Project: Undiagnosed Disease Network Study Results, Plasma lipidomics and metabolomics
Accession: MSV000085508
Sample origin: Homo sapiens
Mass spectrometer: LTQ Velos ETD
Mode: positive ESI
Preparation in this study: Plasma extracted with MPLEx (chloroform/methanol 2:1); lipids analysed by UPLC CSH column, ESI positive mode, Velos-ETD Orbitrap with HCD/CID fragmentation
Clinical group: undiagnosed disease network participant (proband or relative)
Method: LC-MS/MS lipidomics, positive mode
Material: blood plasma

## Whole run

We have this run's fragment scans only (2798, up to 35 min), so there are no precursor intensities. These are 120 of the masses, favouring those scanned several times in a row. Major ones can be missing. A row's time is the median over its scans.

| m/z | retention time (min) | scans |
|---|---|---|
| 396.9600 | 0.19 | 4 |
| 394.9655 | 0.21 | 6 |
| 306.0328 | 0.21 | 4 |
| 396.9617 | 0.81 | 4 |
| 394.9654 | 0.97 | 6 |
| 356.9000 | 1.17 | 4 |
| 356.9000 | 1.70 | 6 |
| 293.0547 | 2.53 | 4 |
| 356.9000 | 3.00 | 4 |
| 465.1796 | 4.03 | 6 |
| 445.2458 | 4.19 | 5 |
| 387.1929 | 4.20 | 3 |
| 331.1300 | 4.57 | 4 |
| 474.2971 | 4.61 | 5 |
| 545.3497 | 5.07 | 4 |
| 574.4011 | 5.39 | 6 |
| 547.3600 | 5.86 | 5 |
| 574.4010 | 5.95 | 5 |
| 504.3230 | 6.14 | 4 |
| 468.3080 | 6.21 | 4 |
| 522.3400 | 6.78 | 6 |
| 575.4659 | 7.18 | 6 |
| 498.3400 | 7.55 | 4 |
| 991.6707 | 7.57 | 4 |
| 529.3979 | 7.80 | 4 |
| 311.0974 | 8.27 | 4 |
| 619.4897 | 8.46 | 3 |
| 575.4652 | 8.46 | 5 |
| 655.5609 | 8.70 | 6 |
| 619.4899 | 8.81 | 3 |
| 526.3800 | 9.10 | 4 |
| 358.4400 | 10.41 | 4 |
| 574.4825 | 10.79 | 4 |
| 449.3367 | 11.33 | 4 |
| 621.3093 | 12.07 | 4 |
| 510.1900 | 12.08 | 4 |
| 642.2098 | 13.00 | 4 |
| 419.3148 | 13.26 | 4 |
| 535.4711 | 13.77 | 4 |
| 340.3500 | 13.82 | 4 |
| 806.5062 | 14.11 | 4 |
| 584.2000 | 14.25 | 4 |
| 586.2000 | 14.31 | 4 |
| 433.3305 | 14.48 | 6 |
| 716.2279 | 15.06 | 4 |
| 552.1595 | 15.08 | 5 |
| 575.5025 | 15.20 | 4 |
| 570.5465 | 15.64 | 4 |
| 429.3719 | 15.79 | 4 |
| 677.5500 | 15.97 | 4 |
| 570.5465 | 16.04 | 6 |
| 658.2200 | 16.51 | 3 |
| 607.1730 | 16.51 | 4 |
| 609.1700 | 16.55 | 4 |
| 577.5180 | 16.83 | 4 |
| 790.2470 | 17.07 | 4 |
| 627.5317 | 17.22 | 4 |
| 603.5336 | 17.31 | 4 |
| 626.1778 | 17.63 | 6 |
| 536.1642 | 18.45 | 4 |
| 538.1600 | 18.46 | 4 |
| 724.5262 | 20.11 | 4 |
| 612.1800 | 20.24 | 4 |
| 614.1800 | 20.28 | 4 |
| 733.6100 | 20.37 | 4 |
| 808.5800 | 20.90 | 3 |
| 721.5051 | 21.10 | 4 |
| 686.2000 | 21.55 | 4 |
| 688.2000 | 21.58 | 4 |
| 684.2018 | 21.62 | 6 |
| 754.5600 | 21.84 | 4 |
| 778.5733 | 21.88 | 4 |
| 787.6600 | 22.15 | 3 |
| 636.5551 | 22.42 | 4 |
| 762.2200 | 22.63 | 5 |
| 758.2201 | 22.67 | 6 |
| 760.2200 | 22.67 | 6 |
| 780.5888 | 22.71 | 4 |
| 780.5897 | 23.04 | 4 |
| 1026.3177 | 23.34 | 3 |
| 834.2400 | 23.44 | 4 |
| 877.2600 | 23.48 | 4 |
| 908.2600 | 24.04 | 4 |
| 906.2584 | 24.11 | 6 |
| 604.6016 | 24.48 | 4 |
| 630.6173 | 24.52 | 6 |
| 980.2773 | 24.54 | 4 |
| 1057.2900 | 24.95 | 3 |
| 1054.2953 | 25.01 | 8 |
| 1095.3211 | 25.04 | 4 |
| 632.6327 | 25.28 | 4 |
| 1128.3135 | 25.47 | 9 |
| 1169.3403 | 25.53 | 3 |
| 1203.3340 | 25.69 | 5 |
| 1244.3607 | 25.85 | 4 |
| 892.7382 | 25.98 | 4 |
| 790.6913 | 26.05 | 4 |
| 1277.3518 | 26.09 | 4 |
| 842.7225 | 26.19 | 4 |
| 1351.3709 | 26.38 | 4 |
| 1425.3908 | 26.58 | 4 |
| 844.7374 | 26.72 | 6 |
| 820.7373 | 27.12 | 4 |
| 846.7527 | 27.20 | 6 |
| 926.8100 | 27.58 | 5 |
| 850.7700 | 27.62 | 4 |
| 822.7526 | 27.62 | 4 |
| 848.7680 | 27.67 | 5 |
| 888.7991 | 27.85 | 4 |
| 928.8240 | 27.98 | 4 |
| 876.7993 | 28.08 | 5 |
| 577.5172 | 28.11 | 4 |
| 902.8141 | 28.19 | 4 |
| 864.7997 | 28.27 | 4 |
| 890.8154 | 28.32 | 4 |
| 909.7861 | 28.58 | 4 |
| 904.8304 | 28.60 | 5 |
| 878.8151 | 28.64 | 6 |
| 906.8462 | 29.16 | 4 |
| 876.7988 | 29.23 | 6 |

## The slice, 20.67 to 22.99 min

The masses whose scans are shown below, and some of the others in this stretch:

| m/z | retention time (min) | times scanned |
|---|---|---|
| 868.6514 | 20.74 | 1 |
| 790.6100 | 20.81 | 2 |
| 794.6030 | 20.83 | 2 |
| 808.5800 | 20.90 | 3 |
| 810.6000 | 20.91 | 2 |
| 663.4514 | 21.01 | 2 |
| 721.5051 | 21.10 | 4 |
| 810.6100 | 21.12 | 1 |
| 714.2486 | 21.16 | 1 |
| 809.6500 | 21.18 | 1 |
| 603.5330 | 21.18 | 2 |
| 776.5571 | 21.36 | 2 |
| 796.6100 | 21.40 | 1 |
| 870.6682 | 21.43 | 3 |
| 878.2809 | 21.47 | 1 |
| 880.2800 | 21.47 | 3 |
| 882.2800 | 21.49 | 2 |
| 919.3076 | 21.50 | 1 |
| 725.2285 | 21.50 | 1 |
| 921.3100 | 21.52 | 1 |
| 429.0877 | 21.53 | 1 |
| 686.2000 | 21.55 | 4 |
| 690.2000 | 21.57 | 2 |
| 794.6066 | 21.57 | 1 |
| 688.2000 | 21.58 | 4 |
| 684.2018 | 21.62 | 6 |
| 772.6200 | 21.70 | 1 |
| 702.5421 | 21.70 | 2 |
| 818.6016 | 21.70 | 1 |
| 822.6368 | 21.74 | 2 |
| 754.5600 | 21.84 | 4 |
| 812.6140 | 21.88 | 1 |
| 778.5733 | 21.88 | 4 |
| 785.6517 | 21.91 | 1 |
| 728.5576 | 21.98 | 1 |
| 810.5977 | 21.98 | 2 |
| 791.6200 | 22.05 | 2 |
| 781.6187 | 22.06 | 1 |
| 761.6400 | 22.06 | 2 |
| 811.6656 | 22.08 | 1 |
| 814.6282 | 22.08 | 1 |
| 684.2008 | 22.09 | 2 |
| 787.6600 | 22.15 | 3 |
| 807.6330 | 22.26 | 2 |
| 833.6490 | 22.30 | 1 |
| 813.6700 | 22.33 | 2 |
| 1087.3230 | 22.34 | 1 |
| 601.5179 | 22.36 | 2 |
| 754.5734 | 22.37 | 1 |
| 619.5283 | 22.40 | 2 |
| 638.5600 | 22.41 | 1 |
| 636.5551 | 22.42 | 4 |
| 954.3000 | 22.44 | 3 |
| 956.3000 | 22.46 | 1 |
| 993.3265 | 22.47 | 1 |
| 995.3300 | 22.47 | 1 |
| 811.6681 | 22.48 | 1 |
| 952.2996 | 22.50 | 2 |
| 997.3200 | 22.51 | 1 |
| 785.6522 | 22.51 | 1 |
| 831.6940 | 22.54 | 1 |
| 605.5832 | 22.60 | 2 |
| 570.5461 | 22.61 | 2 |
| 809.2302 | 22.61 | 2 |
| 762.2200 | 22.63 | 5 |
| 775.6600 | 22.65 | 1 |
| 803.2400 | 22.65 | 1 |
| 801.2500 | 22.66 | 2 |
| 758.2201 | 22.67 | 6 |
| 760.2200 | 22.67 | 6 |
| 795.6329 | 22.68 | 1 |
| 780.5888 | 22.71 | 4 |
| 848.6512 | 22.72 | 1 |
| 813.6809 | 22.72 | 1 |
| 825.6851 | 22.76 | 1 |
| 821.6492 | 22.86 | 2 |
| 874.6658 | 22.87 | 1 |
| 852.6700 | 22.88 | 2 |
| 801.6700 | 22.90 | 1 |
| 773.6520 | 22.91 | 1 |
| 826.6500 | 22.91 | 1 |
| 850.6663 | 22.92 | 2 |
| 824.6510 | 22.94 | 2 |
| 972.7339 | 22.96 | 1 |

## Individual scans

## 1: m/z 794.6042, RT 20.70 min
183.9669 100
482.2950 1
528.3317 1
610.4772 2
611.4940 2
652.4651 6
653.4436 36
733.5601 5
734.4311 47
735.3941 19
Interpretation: Best ion formula, uncertain: C46H85NO7P+. This scan alone may not settle the call. Much of the strong signal is not assigned to this ion.

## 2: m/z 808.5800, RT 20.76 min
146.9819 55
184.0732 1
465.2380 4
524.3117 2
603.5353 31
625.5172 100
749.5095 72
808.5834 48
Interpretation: Fragment formulas: 749.5095 C41H75NaO8P+, 603.5353 C39H71O4+, 146.9819 C2H5NaO4P+. Best ion formula, uncertain: C44H84NNaO8P+.

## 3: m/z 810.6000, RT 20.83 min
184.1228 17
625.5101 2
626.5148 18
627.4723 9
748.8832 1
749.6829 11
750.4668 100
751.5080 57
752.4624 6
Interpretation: Assigned product ions: 627.4723 C36H68O6P+, 626.5148 C40H68NO4+. Best ion formula, uncertain: C46H85NO8P+. Much of the strong signal is not assigned to this ion.

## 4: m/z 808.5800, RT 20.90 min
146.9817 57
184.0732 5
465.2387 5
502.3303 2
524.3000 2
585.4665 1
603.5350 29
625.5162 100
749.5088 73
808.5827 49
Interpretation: Fragments: 749.5088 C41H75NaO8P+, 146.9817 C2H5NaO4P+. Best ion formula, uncertain: C44H84NNaO8P+.

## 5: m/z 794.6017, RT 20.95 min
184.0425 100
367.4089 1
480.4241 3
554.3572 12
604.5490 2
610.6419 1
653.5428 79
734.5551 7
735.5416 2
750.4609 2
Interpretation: Best ion formula, uncertain: C46H85NO7P+. This scan alone may not settle the call.

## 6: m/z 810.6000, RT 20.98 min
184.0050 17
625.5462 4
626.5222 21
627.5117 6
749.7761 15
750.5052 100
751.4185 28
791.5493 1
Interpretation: Best ion formula, uncertain: C46H85NO8P+. This scan alone may not settle the call. Much of the strong signal is not assigned to this ion.

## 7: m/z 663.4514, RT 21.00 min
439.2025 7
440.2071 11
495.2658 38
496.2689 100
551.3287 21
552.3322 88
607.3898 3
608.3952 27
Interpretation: Assigned product ions: 551.3287 C34H48O4P+, 495.2658 C30H40O4P+, 439.2025 C26H32O4P+. [M+H]+ of C42H63O4P, probably Tris(2,4-di-tert-butylphenyl)phosphate, CC(C)(C)c1ccc(OP(=O)(Oc2ccc(C(C)(C)C)cc2C(C)(C)C)Oc2ccc(C(C)(C)C)cc2C(C)(C)C)c(C(C)(C)C)c1.

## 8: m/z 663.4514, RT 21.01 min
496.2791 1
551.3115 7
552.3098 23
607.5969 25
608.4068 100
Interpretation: Ion formula C42H64O4P+; adduct and structure open. This scan alone may not settle the call. Much of the strong signal is not assigned to this ion.

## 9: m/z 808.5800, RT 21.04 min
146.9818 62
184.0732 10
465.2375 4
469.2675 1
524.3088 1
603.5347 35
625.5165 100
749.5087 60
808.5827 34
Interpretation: Peaks explained: 749.5087 C41H75NaO8P+, 146.9818 C2H5NaO4P+. Best ion formula, uncertain: C44H84NNaO8P+. Likely class: Glycerophospholipids.

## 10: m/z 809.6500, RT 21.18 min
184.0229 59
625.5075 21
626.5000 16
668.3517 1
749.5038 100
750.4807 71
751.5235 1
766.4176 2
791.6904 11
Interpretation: Best ion formula, uncertain: C47H90N2O6P+. This scan alone may not settle the call. Much of the strong signal is not assigned to this ion.

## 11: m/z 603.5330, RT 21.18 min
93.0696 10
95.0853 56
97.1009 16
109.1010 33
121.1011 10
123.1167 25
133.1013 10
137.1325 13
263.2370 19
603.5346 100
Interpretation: Fragment formulas: 109.1010 C8H13+, 95.0853 C7H11+. Likely formula C39H72O5 ([M+H-H2O]+, ion C39H71O4+). Likely class: Glycerolipids.

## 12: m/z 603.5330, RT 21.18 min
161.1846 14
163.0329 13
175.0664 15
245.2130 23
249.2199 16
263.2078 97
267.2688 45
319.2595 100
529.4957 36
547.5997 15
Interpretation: Assigned product ions: 529.4957 C36H65O2+, 267.2688 C18H35O+. Best ion formula, uncertain: C39H71O4+. Much of the strong signal is not assigned to this ion.

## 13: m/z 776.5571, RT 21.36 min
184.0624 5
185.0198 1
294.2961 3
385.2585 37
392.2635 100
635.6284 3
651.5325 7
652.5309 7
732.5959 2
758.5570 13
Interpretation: Best ion formula, uncertain: C45H79NO7P+. This scan alone may not settle the call.

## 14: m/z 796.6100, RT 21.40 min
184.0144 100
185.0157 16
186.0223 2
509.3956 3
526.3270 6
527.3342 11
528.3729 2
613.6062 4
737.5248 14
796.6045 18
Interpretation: Best ion formula, uncertain: C46H85NO7P+. The selected precursor is its M+2 isotope peak.

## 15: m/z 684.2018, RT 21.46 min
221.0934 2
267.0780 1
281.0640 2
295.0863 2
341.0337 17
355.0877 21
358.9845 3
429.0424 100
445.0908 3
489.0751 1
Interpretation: Likely siloxane background ion. This scan alone may not settle the call.

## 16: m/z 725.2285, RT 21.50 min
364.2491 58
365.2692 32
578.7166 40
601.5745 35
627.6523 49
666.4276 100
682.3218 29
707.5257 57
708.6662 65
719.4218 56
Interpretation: Best ion formula, uncertain: C33H41O18+. This scan alone may not settle the call. Much of the strong signal is not assigned to this ion.

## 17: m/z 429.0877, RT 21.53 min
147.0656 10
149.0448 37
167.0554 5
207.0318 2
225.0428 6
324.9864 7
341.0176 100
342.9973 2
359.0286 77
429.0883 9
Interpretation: Likely siloxane background ion.

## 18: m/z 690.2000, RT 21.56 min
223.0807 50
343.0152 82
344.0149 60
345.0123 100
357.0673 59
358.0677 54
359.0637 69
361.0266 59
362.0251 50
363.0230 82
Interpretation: No confident match or formula.

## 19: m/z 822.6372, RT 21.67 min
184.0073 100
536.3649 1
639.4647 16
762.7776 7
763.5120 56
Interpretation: Likely formula C48H88NO7P ([M+H]+, ion C48H89NO7P+). This scan alone may not settle the call.

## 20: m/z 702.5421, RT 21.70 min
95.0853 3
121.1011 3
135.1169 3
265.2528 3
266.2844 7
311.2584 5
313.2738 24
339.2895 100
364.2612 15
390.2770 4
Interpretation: Likely formula C39H76NO7P ([M+H]+, ion C39H77NO7P+).

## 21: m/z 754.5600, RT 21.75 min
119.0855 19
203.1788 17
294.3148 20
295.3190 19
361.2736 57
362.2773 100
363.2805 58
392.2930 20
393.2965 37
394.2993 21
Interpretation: Fragments with one fitting formula: 119.0855 C9H11+.

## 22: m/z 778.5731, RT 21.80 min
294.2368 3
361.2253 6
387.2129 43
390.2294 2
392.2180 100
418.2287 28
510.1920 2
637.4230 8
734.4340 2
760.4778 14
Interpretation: Ion formula C45H81NO7P+; adduct and structure open. This scan alone may not settle the call.

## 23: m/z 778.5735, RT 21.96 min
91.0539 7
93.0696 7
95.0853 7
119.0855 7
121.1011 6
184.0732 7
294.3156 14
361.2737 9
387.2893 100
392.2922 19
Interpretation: Ion formula C45H81NO7P+; adduct and structure open.

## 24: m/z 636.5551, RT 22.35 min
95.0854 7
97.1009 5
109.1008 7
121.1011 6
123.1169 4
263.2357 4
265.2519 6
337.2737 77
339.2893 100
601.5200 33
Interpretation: Peaks explained: 601.5200 C39H69O4+, 339.2893 C21H39O3+, 337.2737 C21H37O3+, 95.0854 C7H11+. DG 18:1_18:2, C39H70O5, [M+NH4]+; diacylglycerol by its class-specific fragments.

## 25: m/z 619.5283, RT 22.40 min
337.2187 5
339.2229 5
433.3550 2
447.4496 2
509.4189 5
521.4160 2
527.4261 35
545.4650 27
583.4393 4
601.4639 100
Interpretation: Appears at about the same time as scan 24, and the two masses fit one molecule, C39H70O5, as [M+NH4]+ there and [M+H]+ here. So this ion is probably C39H71O5+.

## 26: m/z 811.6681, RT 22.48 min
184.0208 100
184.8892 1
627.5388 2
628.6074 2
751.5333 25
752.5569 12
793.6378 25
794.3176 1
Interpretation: Best ion formula, uncertain: C47H92N2O6P+. This scan alone may not settle the call. Much of the strong signal is not assigned to this ion.

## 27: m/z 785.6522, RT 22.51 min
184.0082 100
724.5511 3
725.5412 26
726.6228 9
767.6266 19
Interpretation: Probably SM 40:2;O2, C45H89N2O6P, as [M+H]+. This scan alone may not settle the call.

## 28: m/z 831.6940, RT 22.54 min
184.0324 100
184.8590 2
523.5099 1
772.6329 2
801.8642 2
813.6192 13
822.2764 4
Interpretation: Best ion formula, uncertain: C47H96N2O7P+. This scan alone may not settle the call.

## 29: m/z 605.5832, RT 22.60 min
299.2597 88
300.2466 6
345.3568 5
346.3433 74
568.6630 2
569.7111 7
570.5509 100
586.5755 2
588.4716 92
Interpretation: Likely inorganic or metal-containing ion. This scan alone may not settle the call.

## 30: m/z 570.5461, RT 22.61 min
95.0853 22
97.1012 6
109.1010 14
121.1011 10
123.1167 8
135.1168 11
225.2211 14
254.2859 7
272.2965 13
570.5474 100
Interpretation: Tentative formulas, best first: C35H72NO4+, score 0.36. Fragments with one fitting formula: 135.1168 C10H15+, 123.1167 C9H15+, 121.1011 C9H13+, 109.1010 C8H13+, 95.0853 C7H11+.

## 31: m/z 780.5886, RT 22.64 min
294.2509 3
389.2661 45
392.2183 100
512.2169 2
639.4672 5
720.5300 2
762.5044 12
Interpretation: Best ion formula, uncertain: C45H83NO7P+.

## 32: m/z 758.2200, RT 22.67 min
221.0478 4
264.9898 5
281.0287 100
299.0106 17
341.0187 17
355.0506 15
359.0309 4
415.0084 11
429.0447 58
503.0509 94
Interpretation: Likely siloxane background ion. This scan alone may not settle the call.

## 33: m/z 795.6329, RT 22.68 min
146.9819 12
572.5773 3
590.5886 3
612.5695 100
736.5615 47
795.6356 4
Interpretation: Assigned ions: 736.5615 C41H80NNaO6P+, 146.9819 C2H5NaO4P+. Likely formula C44H89N2O6P ([M+Na]+, ion C44H89N2NaO6P+). Likely class: Sphingolipids.

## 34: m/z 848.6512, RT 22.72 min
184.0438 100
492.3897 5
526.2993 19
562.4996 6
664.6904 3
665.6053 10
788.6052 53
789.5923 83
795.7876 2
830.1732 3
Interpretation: Best ion formula, uncertain: C50H91NO7P+. This scan alone may not settle the call.

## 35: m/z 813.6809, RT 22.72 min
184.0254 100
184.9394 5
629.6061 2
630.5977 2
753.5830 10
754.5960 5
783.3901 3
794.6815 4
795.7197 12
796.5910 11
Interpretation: Best ion formula, uncertain: C47H94N2O6P+. This scan alone may not settle the call.

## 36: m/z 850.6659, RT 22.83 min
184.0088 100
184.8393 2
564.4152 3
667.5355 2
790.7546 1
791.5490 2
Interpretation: Ion formula C50H93NO7P+; adduct and structure open. This scan alone may not settle the call.

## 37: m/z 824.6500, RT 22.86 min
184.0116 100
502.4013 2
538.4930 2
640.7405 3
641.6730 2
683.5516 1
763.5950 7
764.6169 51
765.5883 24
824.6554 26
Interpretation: Best ion formula, uncertain: C48H91NO7P+. This scan alone may not settle the call.

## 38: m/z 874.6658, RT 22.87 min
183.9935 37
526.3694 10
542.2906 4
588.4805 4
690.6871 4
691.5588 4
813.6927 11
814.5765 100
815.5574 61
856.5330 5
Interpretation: Best ion formula, uncertain: C52H93NO7P+. This scan alone may not settle the call. Much of the strong signal is not assigned to this ion.

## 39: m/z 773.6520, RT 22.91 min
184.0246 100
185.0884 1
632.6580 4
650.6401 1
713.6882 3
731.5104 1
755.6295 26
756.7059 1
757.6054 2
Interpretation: Ion formula C44H90N2O6P+; adduct and structure open. This scan alone may not settle the call.

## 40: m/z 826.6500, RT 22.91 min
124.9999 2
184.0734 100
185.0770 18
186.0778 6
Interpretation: Tentatively the lipid PC O-40:4 (C48H90NO7P, [M+H]+). The selected precursor is its M+2 isotope peak.

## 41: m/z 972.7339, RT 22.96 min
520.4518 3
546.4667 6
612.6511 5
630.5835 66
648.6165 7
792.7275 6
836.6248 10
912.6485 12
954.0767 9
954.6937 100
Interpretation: Best ion formula, uncertain: C54H102NO13+. This scan alone may not settle the call.

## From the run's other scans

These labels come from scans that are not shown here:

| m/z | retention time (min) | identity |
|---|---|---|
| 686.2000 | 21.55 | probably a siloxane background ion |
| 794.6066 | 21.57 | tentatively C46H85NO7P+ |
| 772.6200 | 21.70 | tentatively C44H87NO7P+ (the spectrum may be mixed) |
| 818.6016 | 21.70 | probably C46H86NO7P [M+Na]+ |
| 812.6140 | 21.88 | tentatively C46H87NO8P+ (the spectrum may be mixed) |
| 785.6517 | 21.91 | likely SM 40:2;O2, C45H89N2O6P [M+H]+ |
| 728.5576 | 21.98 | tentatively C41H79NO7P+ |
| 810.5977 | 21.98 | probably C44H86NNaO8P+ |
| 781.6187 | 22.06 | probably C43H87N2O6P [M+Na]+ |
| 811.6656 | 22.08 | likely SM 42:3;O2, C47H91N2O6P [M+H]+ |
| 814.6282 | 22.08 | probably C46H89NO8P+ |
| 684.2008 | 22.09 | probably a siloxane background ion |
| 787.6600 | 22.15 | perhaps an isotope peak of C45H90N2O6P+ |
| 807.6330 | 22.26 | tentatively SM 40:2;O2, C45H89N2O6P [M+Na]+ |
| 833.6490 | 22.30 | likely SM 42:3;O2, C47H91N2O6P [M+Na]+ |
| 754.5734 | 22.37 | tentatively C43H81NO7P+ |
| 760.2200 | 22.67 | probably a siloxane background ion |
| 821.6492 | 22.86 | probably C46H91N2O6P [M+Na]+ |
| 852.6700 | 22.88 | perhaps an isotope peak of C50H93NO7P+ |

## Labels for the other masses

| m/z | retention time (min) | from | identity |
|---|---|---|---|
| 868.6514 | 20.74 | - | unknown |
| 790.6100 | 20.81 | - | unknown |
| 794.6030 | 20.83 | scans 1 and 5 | tentatively C46H85NO7P+ (the spectrum may be mixed) |
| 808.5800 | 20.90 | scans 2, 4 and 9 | tentatively C44H84NNaO8P+ |
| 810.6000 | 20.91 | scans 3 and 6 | tentatively C46H85NO8P+ (the spectrum may be mixed) |
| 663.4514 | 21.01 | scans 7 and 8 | likely Tris(2,4-di-tert-butylphenyl)phosphate, C42H63O4P [M+H]+, usually a lab contaminant |
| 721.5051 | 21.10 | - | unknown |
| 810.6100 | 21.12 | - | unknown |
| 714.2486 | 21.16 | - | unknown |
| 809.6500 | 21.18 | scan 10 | tentatively C47H90N2O6P+ (the spectrum may be mixed) |
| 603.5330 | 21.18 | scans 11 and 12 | probably C39H72O5 [M+H-H2O]+ |
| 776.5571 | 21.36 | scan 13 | tentatively C45H79NO7P+ |
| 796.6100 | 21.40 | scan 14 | perhaps an isotope peak of C46H85NO7P+ |
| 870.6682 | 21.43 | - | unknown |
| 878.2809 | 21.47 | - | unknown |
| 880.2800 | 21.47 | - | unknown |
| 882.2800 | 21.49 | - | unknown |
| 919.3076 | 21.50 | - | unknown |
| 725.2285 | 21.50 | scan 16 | tentatively C33H41O18+ (the spectrum may be mixed) |
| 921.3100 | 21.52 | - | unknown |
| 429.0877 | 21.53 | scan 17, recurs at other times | probably a siloxane background ion (perhaps background, or a peak's tail) |
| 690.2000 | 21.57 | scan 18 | unknown |
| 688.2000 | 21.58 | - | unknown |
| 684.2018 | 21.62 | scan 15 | probably a siloxane background ion |
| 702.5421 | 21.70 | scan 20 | probably C39H76NO7P [M+H]+ |
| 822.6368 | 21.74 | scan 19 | probably C48H88NO7P [M+H]+ |
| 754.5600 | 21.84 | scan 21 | unknown |
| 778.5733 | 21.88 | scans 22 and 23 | probably C45H81NO7P+ |
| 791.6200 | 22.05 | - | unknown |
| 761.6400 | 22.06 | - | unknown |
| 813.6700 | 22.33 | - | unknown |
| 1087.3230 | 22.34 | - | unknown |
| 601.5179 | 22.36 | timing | probably [M+H-H2O]+ of the molecule that gives 636.5551 (DG 18:1_18:2) |
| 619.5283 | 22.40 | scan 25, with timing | probably [M+H]+ of the molecule that gives 636.5551 (DG 18:1_18:2) |
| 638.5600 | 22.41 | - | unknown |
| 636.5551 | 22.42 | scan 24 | DG 18:1_18:2, C39H70O5 [M+NH4]+ |
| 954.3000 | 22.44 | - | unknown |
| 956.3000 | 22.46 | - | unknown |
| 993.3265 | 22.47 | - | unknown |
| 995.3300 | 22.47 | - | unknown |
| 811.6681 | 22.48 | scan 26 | tentatively C47H92N2O6P+ (the spectrum may be mixed) |
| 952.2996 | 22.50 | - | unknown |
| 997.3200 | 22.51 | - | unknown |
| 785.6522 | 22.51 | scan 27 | likely SM 40:2;O2, C45H89N2O6P [M+H]+ |
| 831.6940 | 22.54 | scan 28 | tentatively C47H96N2O7P+ |
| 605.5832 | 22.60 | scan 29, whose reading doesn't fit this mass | unknown |
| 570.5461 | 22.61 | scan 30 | unknown |
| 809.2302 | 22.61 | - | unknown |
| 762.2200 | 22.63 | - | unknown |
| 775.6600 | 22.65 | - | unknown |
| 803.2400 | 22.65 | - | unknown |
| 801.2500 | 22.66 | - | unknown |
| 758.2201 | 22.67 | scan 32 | probably a siloxane background ion |
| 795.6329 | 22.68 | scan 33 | probably C44H89N2O6P [M+Na]+ |
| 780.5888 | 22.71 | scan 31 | tentatively C45H83NO7P+ |
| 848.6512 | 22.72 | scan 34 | tentatively C50H91NO7P+ |
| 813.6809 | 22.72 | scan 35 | tentatively C47H94N2O6P+ |
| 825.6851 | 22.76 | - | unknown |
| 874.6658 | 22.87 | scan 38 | tentatively C52H93NO7P+ (the spectrum may be mixed) |
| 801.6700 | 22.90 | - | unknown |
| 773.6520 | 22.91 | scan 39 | probably C44H90N2O6P+ |
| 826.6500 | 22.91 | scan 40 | perhaps an isotope peak of C48H91NO7P+ |
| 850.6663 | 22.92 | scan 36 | probably C50H93NO7P+ |
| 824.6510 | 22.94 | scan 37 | tentatively C48H91NO7P+ |
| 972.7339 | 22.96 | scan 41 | tentatively C54H102NO13+ |

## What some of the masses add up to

- At 22.42 min, 3 masses probably come from one molecule, DG 18:1_18:2 (C39H70O5): 636.5551 [M+NH4]+, 619.5283 [M+H]+ and 601.5179 [M+H-H2O]+.